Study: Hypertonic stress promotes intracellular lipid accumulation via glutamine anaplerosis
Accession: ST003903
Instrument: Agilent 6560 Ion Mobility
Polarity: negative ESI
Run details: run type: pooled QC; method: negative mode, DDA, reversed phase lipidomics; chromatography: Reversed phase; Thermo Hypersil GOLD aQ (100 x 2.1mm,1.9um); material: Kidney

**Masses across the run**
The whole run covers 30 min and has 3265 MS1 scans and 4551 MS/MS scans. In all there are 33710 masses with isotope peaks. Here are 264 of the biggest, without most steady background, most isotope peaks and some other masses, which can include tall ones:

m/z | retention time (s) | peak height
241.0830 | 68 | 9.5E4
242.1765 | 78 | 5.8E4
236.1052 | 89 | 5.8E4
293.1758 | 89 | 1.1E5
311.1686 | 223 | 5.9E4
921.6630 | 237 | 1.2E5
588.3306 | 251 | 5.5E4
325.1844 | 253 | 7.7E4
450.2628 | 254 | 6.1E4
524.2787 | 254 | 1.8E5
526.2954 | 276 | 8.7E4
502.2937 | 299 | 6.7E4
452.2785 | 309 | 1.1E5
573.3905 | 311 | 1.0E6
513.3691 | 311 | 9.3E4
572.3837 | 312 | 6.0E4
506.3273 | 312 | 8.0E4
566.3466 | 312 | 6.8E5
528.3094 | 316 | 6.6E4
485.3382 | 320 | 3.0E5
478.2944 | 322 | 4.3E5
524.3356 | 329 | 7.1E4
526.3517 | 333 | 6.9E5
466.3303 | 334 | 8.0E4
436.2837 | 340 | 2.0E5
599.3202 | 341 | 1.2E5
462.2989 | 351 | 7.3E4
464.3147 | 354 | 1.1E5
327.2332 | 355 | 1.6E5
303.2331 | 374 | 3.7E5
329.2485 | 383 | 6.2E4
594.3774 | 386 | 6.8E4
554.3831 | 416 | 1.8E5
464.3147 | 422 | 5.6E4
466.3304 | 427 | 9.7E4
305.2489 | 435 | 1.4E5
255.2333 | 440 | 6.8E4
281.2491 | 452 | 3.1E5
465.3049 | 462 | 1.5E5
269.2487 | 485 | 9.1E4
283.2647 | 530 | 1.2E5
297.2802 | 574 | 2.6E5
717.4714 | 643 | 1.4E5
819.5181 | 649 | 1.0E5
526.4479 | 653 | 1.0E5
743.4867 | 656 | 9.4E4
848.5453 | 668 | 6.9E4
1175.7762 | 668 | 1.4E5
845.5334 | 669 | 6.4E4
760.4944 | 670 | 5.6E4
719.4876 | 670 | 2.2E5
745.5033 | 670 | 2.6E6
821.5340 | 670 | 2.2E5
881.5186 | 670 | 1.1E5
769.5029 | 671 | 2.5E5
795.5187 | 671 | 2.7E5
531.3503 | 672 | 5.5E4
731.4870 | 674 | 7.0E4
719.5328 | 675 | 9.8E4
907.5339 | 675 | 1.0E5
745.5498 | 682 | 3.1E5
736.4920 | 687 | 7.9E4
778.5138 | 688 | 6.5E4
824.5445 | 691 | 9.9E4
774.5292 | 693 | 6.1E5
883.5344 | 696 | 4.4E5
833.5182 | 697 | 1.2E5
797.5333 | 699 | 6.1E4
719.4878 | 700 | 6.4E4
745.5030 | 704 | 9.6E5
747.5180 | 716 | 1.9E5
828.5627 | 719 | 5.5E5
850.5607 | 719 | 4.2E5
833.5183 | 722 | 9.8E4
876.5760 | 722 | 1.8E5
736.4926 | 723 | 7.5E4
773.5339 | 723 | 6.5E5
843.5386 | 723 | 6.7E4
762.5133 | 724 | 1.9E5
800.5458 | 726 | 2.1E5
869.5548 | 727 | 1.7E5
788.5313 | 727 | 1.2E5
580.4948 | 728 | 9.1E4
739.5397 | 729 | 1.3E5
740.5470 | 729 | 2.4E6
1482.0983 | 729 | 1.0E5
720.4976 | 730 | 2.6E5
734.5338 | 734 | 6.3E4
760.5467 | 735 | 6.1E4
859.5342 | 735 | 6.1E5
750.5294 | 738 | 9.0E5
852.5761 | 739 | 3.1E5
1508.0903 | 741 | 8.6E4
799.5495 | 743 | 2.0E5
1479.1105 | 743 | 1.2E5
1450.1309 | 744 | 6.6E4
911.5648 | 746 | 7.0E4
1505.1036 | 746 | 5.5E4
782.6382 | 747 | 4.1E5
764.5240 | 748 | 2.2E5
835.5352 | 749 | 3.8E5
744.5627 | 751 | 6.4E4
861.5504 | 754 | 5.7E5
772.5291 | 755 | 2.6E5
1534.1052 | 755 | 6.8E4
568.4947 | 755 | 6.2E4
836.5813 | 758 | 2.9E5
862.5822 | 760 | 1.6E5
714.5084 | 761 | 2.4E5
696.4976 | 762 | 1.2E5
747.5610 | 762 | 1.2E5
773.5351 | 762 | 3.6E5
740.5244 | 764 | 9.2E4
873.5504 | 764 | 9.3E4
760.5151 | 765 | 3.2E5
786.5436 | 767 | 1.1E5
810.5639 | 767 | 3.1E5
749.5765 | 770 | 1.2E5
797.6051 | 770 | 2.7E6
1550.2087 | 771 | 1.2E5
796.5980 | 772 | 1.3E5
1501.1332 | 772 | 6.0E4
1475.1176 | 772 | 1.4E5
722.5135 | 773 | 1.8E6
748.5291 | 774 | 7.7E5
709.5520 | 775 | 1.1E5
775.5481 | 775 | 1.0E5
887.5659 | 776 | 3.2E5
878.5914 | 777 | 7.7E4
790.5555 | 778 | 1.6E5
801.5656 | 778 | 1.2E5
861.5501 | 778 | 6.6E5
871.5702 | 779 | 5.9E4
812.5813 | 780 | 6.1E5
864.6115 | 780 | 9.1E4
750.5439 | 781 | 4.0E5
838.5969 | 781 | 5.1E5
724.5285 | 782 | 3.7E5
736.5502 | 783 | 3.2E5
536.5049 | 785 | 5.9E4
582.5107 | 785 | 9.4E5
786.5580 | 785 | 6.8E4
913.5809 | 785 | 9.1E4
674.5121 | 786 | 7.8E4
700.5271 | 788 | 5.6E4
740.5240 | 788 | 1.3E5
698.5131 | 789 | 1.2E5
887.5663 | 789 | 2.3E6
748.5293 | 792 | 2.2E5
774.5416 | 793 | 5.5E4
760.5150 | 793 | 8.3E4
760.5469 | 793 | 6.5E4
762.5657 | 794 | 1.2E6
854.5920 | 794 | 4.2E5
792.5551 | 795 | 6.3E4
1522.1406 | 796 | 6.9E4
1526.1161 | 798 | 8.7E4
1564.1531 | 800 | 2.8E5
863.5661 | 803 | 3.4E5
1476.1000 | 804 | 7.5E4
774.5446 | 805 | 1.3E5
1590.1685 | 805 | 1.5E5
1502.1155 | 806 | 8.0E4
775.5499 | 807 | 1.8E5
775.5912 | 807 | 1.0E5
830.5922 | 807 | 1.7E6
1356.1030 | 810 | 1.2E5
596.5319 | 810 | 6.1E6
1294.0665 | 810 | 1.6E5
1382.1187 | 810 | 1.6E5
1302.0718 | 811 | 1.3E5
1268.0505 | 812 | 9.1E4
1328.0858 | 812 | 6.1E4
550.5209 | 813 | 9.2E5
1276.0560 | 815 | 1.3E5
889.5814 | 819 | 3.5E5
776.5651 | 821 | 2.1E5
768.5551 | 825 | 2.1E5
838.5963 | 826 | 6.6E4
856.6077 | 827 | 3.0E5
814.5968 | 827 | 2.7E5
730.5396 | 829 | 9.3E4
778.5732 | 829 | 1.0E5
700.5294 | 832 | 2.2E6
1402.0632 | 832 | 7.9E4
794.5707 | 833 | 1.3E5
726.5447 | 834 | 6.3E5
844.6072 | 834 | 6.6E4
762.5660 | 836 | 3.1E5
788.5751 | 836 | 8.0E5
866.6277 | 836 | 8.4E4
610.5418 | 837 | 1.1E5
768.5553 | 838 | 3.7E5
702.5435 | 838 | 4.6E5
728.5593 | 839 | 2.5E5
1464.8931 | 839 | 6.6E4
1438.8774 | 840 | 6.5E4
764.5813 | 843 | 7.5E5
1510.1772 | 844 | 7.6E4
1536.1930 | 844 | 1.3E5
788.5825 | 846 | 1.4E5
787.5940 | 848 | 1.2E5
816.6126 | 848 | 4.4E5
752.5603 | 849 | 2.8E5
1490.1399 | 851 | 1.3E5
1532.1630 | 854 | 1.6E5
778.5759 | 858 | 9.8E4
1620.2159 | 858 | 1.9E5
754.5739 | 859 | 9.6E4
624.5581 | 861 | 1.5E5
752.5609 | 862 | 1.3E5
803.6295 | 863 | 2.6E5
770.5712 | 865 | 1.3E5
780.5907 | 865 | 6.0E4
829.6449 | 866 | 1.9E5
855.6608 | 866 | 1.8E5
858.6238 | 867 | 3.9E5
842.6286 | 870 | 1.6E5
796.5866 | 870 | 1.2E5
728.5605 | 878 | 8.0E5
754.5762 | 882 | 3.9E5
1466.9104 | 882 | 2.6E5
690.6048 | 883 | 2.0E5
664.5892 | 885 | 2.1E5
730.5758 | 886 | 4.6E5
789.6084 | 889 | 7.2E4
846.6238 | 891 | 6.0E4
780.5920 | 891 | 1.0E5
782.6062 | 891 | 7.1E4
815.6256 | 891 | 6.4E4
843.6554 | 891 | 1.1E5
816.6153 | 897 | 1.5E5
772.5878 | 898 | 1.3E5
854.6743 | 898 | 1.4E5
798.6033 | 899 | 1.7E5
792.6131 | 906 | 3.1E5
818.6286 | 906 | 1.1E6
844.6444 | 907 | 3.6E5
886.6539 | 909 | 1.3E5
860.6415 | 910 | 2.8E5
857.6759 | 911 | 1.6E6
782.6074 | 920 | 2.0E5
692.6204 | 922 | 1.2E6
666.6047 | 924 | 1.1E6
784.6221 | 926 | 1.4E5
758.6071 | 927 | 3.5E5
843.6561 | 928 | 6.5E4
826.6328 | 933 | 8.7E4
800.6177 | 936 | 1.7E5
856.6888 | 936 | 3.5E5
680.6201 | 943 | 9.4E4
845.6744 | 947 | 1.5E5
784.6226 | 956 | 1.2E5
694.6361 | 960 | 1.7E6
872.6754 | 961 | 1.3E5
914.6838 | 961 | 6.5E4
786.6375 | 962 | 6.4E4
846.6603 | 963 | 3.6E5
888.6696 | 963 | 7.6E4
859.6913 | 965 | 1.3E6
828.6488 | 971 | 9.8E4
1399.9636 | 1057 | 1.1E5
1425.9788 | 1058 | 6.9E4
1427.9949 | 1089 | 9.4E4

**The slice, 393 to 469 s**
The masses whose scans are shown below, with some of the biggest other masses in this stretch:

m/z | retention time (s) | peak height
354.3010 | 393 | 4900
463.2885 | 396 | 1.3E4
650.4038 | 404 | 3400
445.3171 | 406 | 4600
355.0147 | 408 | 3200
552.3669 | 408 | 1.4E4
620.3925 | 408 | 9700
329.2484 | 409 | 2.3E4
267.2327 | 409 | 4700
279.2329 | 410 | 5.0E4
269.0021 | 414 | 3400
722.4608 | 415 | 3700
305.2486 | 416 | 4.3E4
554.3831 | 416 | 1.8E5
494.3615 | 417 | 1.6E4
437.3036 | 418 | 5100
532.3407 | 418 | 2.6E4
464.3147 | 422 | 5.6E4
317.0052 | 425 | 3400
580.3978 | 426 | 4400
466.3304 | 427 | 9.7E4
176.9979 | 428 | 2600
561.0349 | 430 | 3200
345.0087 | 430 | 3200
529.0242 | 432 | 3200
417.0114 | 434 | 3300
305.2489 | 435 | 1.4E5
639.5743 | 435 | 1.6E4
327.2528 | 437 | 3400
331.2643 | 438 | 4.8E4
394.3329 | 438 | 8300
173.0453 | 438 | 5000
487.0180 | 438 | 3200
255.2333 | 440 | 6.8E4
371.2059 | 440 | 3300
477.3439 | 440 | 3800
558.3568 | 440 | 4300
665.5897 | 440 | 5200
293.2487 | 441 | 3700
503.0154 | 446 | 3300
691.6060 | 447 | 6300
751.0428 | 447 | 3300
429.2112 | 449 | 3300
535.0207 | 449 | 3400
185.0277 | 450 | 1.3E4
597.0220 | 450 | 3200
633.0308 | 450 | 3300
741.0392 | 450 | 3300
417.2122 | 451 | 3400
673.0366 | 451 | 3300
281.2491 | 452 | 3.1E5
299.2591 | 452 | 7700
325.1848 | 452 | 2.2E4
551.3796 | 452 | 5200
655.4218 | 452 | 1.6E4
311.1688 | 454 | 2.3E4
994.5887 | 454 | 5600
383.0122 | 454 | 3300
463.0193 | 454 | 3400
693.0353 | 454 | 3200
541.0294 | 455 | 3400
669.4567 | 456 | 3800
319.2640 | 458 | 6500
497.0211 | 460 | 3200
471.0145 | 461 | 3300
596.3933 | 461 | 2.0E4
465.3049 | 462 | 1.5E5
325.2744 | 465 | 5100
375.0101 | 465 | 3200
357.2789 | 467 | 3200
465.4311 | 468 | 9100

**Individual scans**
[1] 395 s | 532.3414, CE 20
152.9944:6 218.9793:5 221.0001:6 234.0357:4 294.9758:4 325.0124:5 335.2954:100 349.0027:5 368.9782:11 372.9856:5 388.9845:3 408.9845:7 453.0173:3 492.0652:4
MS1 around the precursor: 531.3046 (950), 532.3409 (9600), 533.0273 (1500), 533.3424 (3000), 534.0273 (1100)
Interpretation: A weak lead: LPE 22:2, C27H52NO7P, [M-H]-. Estimated probability 0.58.
Peak assignments: 221.0001 C10H6O4P-; 335.2954 C22H39O2-

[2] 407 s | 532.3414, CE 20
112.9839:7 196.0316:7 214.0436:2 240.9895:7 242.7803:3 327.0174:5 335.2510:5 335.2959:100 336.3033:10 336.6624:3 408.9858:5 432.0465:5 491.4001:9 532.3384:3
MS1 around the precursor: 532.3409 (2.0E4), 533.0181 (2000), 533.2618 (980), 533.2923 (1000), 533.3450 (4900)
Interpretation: A weak lead: LPE 22:2, C27H52NO7P, [M-H]-. Estimated probability 0.68.

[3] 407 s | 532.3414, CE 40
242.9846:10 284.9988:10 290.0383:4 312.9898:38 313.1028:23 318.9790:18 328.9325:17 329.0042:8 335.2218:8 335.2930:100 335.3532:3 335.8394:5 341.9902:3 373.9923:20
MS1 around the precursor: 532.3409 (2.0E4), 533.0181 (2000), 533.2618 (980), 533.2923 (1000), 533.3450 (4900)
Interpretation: Tentative composition C27H51NO7P-. Some main peaks are unassigned, so the spectrum may be mixed.

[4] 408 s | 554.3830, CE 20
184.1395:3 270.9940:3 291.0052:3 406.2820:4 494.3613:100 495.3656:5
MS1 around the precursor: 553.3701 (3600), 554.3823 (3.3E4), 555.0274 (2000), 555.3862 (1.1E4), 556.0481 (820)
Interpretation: A weak lead: LPC O-18:0, C26H56NO6P, [M+HCOO]-. Estimated probability 0.60.
Peak assignments: 494.3613 C25H53NO6P- loss of C2H4O2

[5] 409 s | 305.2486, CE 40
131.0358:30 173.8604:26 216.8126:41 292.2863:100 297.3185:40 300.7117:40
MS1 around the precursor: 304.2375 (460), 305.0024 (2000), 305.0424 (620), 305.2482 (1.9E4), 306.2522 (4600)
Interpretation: Tentative composition C20H33O2-. Some main peaks are unassigned, so the spectrum may be mixed.

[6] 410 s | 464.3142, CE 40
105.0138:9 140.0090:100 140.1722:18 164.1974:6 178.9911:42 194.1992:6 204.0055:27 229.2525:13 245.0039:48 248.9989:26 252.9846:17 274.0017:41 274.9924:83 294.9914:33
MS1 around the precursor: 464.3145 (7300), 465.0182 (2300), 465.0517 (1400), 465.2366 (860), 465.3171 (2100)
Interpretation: Tentative composition C23H47NO6P-. Some main peaks are unassigned, so the spectrum may be mixed.

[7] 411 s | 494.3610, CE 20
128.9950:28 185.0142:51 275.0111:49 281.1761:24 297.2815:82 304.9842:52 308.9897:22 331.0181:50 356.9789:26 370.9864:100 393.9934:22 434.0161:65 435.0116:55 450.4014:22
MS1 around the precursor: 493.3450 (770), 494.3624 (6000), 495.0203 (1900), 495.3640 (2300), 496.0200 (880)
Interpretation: Comes out with scan 4, which has this ion among its fragments, so it may be a piece broken off in the ion source. Without that clue: Composition C25H53NO6P-; not identified further. Another ion of the same compound would help confirm this. Some main peaks are unassigned, so the spectrum may be mixed.

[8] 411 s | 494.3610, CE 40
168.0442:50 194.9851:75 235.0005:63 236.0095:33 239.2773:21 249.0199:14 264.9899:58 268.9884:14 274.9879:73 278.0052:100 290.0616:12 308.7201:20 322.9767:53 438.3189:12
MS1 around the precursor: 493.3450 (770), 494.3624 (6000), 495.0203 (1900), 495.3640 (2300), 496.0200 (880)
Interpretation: Appears at about the same time as scan 4, whose fragments include this mass, so it may be a piece formed before the scan. Going by this scan only: Composition C25H53NO6P-; not identified further. Another ion of the same compound would help confirm this. Some main peaks are unassigned, so the spectrum may be mixed.

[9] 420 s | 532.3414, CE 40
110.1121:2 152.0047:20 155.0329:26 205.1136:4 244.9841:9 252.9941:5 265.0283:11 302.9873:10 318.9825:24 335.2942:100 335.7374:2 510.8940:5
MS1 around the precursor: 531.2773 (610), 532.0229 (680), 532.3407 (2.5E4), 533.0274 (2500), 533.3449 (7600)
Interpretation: A weak lead: LPE 22:2, C27H52NO7P, [M-H]-. Estimated probability 0.51.
Peak assignments: 335.2942 C22H39O2-

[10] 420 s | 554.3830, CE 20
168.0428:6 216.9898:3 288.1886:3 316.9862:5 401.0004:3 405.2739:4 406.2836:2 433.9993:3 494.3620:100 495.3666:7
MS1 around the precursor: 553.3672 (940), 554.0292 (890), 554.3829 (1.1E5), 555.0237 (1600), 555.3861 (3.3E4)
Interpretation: Composition C27H57NO8P-; not identified further.

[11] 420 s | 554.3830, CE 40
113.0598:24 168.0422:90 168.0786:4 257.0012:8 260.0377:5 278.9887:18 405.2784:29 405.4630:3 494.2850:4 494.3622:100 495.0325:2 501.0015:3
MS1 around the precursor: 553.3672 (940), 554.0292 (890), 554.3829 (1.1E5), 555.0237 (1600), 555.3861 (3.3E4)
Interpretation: Composition C27H57NO8P-; not identified further. Estimated probability 0.98.
Peak assignments: 113.0598 C6H9O2-; 168.0422 C4H11NO4P-

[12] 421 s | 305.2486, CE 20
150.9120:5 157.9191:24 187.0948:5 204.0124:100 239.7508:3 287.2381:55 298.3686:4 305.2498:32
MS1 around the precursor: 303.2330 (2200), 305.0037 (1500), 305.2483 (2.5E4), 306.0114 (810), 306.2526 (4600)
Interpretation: Tentative composition C20H33O2-. Some main peaks are unassigned, so the spectrum may be mixed.

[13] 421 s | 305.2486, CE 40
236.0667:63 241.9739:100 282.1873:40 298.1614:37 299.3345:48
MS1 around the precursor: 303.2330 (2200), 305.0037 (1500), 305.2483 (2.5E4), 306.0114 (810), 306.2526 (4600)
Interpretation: Tentative composition C20H33O2-. Some main peaks are unassigned, so the spectrum may be mixed.

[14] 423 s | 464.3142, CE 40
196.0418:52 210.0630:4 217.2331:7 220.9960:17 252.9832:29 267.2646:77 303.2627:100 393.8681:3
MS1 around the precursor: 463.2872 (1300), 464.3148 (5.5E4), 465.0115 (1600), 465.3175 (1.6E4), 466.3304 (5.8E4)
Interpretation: Tentative composition C23H47NO6P-. This scan alone may not settle the call.

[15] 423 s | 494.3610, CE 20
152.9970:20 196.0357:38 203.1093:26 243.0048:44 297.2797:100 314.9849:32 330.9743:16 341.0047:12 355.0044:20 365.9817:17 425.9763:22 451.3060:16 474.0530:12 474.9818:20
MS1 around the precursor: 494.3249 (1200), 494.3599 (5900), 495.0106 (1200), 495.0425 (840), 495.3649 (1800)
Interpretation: This mass peaks at the same time as that of scan 4, which has this ion among its fragments, so it may be a piece formed before the scan. Without that clue: Composition C25H53NO6P-; not identified further. Another ion of the same compound would help confirm this.

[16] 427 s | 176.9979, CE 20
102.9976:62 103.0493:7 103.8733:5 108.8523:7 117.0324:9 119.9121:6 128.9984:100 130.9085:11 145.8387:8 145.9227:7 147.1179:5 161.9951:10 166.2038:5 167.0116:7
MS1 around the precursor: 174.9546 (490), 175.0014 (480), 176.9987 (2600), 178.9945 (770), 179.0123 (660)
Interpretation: Precursor loses C2H2O3 to 102.9976.

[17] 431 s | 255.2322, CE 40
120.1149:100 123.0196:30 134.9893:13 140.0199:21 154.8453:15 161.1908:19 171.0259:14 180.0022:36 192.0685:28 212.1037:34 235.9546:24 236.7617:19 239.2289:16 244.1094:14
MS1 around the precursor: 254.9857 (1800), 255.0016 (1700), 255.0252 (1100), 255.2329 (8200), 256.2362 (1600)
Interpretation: No confident match or formula.

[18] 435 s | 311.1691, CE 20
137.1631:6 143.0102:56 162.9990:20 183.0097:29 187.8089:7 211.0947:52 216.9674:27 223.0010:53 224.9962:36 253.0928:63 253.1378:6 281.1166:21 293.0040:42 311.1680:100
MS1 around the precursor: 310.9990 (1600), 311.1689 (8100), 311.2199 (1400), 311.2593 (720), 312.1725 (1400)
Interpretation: Tentative composition C17H27O3S-. This scan alone may not settle the call. Some main peaks are unassigned, so the spectrum may be mixed.

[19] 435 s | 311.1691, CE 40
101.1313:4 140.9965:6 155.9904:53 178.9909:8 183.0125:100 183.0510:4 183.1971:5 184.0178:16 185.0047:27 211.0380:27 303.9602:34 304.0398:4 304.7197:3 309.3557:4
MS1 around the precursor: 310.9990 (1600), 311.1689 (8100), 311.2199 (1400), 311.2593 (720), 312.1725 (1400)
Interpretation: Likely formula C17H28O3S ([M-H]-, ion C17H27O3S-). Some main peaks are unassigned, so the spectrum may be mixed.

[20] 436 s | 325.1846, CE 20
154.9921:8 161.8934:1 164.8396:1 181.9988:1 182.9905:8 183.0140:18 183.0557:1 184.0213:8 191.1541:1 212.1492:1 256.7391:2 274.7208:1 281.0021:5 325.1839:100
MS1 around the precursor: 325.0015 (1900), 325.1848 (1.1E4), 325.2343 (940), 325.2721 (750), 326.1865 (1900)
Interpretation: Tentative composition C18H29O3S-.

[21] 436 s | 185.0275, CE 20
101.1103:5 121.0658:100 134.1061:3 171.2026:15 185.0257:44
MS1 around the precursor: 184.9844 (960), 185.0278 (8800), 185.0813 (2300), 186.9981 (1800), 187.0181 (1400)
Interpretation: Tentative composition C8H9O3S-. Estimated probability 0.51.
Chance of each structure for C8H10O3S [M-H]-: 4-ethylphenylsulfonic acid, CCc1ccc(S(=O)(=O)O)cc1, p=0.46; not listed, p=0.54
Peak assignments: 121.0658 C8H9O- loss of O2S; 185.0257 C8H9O3S- (precursor)

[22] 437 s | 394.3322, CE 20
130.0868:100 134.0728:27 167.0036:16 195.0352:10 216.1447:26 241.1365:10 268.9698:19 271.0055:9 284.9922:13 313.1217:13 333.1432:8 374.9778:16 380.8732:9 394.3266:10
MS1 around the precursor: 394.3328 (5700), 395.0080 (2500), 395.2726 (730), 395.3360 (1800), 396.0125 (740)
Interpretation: A weak lead: FA 18:1 amide of leucine, C24H45NO3, [M-H]-. Estimated probability 0.58.
Peak assignments: 130.0868 C6H12NO2-; 134.0728 C9H10O-•

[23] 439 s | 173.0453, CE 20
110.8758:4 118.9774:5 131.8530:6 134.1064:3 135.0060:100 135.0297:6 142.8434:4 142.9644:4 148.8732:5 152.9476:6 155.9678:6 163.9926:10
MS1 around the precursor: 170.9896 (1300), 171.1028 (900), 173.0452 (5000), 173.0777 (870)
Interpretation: Tentative composition C7H9O5-. This scan alone may not settle the call. Some main peaks are unassigned, so the spectrum may be mixed.

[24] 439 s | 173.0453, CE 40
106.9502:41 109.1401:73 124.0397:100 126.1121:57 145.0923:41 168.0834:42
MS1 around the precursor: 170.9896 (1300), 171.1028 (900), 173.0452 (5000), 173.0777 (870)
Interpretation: Tentative composition C7H9O5-. Some main peaks are unassigned, so the spectrum may be mixed.

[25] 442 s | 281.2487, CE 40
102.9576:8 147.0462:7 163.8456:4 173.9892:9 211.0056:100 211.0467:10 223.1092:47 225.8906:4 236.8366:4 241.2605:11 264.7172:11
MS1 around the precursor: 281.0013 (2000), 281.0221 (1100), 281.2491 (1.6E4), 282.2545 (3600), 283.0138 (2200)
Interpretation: Tentative composition C18H33O2-. Some main peaks are unassigned, so the spectrum may be mixed.

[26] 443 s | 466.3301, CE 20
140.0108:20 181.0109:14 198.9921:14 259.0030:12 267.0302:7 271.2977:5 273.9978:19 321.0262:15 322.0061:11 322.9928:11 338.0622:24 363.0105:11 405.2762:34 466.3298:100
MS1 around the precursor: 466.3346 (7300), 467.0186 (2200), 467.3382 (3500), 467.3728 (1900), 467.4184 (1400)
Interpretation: Tentative composition C23H49NO6P-.

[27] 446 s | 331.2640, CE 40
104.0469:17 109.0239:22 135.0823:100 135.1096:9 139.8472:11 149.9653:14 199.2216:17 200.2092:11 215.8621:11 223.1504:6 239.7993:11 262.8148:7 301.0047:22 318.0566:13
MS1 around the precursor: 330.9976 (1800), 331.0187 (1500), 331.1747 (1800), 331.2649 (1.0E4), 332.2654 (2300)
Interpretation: Composition C22H35O2-; not identified further. Some main peaks are unassigned, so the spectrum may be mixed.

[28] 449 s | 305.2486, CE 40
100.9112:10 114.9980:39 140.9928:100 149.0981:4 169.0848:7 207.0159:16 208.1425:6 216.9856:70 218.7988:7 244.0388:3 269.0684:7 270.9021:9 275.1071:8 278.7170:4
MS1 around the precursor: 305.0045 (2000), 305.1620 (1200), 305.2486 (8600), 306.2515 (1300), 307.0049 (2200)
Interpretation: Tentative composition C20H33O2-. Some main peaks are unassigned, so the spectrum may be mixed.

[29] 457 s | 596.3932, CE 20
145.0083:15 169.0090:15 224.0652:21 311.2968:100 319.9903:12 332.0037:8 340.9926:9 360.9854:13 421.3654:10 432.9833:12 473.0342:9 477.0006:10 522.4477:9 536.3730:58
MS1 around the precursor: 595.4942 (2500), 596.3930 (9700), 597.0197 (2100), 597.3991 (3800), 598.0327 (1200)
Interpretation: Composition C29H59NO9P-; not identified further.

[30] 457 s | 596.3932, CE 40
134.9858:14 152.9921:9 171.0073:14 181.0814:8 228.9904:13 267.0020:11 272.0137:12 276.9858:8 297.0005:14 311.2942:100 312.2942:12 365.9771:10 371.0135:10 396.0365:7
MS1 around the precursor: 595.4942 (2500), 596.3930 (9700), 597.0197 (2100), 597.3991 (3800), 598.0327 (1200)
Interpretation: Likely the lipid LPC 20:0 (C28H58NO7P, [M+HCOO]-). This scan alone may not settle the call. Estimated probability 0.78.
Peak assignments: 134.9858 C3H4O4P-; 228.9904 C8H6O6P-; 311.2942 C20H39O2-

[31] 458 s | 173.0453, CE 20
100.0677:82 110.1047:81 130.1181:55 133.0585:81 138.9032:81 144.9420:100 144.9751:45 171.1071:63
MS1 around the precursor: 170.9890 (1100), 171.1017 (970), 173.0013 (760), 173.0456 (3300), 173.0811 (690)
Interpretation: Tentative composition C7H9O5-. Some main peaks are unassigned, so the spectrum may be mixed.

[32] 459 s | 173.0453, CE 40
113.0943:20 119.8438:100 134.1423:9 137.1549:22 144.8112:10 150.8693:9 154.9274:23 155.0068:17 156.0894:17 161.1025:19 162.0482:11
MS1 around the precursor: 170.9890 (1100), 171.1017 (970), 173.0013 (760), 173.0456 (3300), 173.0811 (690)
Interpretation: Tentative composition C7H9O5-. Some main peaks are unassigned, so the spectrum may be mixed.

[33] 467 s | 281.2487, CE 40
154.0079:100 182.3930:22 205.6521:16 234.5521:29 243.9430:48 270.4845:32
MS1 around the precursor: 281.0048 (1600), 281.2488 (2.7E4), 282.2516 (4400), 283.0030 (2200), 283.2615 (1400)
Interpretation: Composition C18H33O2-; not identified further. This scan alone may not settle the call. Some main peaks are unassigned, so the spectrum may be mixed.

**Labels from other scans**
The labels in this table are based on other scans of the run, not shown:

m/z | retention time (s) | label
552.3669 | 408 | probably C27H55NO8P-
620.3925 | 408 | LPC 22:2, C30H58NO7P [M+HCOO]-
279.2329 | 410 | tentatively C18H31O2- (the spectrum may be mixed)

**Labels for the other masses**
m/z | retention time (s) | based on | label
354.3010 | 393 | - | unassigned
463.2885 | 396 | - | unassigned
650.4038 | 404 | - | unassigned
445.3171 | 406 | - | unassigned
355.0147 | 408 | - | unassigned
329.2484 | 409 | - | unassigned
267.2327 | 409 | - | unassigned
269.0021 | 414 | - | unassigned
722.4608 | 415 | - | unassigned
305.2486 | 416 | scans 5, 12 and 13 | tentatively C20H33O2- (the spectrum may be mixed)
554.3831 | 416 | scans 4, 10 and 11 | tentatively LPC O-18:0, C26H56NO6P [M+HCOO]-
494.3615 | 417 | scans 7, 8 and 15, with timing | C25H53NO6P-, probably an in-source fragment of the molecule that gives 554.3831 (tentatively LPC O-18:0)
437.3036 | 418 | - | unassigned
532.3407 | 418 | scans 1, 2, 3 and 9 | tentatively LPE 22:2, C27H52NO7P [M-H]-
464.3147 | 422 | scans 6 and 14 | tentatively C23H47NO6P- (the spectrum may be mixed)
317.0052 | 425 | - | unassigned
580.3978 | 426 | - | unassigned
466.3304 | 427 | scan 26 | tentatively C23H49NO6P-
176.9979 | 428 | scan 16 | unassigned
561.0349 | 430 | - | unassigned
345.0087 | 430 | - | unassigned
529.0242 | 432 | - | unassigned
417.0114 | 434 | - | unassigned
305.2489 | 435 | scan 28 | tentatively C20H33O2- (the spectrum may be mixed)
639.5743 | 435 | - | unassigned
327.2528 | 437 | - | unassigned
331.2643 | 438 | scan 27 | probably C22H35O2- (the spectrum may be mixed)
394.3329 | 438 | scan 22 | tentatively FA 18:1 amide of leucine, C24H45NO3 [M-H]-
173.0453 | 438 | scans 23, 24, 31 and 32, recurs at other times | tentatively C7H9O5- (the spectrum may be mixed) (perhaps background, or a peak's tail)
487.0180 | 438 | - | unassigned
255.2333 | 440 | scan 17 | unassigned
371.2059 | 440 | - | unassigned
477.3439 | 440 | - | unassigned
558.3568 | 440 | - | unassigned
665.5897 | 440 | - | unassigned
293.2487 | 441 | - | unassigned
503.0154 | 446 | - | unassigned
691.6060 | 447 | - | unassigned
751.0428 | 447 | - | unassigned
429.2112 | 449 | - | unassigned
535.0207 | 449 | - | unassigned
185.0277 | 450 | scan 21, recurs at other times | tentatively C8H9O3S- (perhaps background, or a peak's tail)
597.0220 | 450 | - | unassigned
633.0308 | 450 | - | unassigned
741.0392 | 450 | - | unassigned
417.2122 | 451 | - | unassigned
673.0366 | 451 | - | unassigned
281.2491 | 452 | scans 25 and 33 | tentatively C18H33O2- (the spectrum may be mixed)
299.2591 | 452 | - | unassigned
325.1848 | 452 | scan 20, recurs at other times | tentatively C18H29O3S- (perhaps background, or a peak's tail)
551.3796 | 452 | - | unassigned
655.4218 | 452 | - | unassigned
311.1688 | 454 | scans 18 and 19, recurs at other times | probably C17H28O3S [M-H]- (the spectrum may be mixed) (perhaps background, or a peak's tail)
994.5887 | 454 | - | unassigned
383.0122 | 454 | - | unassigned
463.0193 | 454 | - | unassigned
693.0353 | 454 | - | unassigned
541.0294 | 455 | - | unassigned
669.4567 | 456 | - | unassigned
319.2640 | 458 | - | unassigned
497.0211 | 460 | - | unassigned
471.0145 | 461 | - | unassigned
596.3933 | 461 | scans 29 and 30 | likely LPC 20:0, C28H58NO7P [M+HCOO]-
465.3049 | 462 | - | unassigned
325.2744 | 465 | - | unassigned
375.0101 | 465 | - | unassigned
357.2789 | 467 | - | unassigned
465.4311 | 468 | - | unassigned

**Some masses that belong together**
- At 416 s, 2 masses probably come from one molecule, tentatively LPC O-18:0 (C26H56NO6P): 554.3831 [M+HCOO]- and 494.3615 fragment.